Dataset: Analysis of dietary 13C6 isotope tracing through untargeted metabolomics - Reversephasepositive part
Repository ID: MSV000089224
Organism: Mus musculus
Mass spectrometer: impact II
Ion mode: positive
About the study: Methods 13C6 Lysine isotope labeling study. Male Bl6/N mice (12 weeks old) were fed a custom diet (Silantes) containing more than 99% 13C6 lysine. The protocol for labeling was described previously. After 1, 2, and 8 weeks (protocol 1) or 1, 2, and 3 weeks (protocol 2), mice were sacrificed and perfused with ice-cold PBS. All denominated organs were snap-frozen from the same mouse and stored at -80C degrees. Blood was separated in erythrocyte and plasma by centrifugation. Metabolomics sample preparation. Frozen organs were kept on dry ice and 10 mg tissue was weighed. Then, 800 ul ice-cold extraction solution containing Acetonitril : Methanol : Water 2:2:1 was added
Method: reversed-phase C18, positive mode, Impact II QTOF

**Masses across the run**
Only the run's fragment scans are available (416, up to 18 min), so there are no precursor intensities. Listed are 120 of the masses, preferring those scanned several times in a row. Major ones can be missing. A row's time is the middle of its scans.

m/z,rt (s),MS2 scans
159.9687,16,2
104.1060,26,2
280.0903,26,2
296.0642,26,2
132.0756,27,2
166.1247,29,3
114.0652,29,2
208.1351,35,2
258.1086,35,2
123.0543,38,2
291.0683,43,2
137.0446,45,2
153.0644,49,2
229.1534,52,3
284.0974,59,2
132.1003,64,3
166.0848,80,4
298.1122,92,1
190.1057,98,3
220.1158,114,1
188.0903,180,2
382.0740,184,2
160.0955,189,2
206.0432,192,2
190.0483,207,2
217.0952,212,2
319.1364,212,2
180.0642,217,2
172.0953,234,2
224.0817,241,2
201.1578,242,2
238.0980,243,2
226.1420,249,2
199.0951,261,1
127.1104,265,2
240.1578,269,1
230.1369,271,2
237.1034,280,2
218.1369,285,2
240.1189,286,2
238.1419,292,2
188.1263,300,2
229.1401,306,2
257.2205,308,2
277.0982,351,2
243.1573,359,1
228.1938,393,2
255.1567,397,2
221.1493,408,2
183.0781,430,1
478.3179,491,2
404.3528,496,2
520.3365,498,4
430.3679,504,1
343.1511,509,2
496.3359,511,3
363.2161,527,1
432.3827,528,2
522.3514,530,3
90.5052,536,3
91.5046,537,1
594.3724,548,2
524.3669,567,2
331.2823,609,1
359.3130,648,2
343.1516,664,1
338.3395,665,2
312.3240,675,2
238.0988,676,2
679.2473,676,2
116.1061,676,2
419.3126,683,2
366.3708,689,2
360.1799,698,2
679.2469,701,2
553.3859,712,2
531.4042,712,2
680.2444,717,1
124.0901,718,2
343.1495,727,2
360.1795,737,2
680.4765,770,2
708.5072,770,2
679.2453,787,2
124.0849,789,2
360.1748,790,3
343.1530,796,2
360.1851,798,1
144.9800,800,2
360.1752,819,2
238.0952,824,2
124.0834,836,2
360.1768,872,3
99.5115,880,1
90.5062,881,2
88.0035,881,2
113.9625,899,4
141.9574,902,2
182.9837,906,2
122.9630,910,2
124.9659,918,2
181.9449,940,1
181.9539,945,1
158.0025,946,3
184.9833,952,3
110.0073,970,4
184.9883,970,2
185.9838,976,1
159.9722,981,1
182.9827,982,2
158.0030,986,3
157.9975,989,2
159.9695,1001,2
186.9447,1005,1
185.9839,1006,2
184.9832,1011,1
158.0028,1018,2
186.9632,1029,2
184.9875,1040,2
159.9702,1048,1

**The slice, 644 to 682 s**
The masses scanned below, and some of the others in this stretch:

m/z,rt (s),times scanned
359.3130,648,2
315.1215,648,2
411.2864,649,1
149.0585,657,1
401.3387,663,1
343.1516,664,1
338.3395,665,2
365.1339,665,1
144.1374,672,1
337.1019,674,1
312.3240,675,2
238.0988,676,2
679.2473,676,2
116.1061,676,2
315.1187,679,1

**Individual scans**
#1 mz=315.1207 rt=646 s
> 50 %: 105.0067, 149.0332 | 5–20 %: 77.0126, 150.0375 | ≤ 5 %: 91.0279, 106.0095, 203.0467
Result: Ion formula C18H19O5+; adduct and structure open. A better scan would help confirm this. Much of the strong signal is not assigned to this ion.

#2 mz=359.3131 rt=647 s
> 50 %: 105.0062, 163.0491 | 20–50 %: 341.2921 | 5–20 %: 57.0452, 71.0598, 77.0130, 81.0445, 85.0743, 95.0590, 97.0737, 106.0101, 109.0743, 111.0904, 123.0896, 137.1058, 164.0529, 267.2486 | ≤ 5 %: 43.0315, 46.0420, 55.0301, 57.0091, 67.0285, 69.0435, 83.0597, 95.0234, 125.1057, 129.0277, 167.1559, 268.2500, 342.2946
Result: Ion formula C21H43O4+; adduct and structure open. A better scan would help confirm this. Much of the strong signal is not assigned to this ion.

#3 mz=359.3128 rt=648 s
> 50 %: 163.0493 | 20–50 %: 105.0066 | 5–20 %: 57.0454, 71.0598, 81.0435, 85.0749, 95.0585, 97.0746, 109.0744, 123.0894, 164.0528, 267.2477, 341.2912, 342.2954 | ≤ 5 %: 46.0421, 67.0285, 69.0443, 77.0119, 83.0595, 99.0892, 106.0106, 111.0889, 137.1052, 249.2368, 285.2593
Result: Ion formula C21H43O4+; adduct and structure open. A better scan would help confirm this. Much of the strong signal is not assigned to this ion.

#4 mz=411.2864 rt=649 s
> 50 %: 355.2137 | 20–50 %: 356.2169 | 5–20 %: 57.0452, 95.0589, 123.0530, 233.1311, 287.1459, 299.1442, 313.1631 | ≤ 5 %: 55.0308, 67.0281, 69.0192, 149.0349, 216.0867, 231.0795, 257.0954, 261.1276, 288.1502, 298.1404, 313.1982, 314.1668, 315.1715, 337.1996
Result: Tentative composition C27H39O3+. A better scan would help confirm this. Much of the strong signal is not assigned to this ion.

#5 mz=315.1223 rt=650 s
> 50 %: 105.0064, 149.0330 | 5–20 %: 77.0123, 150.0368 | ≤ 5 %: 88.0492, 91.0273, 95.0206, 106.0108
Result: Tentative composition C18H19O5+. A better scan would help confirm this. Much of the strong signal is not assigned to this ion.

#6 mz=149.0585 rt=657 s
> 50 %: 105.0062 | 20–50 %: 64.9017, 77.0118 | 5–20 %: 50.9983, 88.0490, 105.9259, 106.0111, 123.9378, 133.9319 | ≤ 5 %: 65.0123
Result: Tentative composition C9H9O2+. A better scan would help confirm this. Much of the strong signal is not assigned to this ion.

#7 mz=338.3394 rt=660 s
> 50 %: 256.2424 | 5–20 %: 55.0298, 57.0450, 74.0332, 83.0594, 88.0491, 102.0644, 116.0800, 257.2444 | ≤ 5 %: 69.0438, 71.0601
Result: Tentative composition C22H44NO+. A better scan would help confirm this.

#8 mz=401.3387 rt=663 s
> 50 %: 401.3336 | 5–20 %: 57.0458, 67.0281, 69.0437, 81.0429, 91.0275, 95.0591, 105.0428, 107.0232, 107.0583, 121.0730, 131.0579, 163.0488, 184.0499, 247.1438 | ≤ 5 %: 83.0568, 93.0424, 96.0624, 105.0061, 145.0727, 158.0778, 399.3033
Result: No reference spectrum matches. No formula scored well.

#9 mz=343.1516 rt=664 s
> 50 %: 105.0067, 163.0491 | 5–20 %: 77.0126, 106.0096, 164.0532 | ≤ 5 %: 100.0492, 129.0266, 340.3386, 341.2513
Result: Ion formula C20H23O5+; adduct and structure open. A better scan would help confirm this. Much of the strong signal is not assigned to this ion.

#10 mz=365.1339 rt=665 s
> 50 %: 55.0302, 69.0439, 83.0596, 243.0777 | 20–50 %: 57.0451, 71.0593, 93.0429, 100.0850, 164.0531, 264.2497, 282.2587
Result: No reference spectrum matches. No formula scored well.

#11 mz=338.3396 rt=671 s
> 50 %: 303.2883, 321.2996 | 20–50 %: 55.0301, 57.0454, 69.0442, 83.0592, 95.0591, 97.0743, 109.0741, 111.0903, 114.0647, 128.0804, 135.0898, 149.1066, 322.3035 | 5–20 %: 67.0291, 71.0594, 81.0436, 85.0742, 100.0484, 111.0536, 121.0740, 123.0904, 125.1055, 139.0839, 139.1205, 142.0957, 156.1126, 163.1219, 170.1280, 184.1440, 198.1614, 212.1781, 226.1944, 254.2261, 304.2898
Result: Tentative composition C22H44NO+. A better scan would help confirm this.

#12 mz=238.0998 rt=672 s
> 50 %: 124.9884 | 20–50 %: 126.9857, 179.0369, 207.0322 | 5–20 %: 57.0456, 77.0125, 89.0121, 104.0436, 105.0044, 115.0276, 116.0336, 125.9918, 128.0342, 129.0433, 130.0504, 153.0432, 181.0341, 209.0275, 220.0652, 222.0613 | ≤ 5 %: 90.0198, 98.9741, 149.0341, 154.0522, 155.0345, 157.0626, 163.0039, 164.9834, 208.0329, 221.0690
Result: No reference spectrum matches. No formula scored well.

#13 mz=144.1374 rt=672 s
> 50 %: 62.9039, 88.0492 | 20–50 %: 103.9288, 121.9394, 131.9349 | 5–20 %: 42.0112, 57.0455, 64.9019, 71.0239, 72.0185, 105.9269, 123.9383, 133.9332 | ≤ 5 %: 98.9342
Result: Tentative composition C8H18NO+. Much of the strong signal is not assigned to this ion.

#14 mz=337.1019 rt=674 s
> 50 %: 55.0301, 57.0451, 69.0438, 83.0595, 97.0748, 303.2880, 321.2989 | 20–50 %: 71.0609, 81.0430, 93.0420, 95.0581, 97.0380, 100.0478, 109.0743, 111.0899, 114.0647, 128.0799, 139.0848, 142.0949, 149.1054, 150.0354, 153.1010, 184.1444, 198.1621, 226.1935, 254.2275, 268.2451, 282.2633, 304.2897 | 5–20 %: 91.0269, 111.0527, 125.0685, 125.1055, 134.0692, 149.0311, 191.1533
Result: Tentative composition C18H18NaO5+. Another ion of the same compound would help confirm this.

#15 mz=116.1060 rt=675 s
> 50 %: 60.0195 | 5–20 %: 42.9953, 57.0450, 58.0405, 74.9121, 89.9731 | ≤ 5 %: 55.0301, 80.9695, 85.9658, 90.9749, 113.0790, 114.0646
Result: Ion formula C6H14NO+; adduct and structure open. A better scan would help confirm this. Much of the strong signal is not assigned to this ion.

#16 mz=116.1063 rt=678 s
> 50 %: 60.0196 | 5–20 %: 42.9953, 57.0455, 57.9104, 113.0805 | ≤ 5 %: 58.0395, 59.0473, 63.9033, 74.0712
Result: Ion formula C6H14NO+; adduct and structure open. A better scan would help confirm this. Much of the strong signal is not assigned to this ion.

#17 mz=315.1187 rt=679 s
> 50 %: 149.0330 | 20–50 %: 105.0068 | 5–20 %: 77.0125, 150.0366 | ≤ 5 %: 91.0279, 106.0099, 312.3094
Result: Tentative composition C18H19O5+. A better scan would help confirm this. Much of the strong signal is not assigned to this ion.

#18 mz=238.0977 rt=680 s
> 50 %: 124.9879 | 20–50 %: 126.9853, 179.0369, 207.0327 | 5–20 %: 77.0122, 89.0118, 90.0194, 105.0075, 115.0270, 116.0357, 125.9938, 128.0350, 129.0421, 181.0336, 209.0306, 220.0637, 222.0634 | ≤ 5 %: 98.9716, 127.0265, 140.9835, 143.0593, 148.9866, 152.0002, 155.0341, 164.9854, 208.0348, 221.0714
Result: Ion formula C13H17ClNO+; adduct and structure open. A better scan would help confirm this. Much of the strong signal is not assigned to this ion.

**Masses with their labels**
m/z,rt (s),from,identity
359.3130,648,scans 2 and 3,probably C21H43O4+ (the spectrum may be mixed)
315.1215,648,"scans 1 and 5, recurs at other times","probably C18H19O5+ (the spectrum may be mixed) (perhaps background, or a peak's tail)"
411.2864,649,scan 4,tentatively C27H39O3+ (the spectrum may be mixed)
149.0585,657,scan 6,tentatively C9H9O2+ (the spectrum may be mixed)
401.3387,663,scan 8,no label
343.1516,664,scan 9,probably C20H23O5+ (the spectrum may be mixed)
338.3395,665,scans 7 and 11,tentatively C22H44NO+
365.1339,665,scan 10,no label
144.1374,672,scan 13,tentatively C8H18NO+ (the spectrum may be mixed)
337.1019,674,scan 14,tentatively C18H18NaO5+
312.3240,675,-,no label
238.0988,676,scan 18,probably C13H17ClNO+ (the spectrum may be mixed)
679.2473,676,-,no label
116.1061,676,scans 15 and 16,probably C6H14NO+ (the spectrum may be mixed)
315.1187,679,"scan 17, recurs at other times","tentatively C18H19O5+ (the spectrum may be mixed) (perhaps background, or a peak's tail)"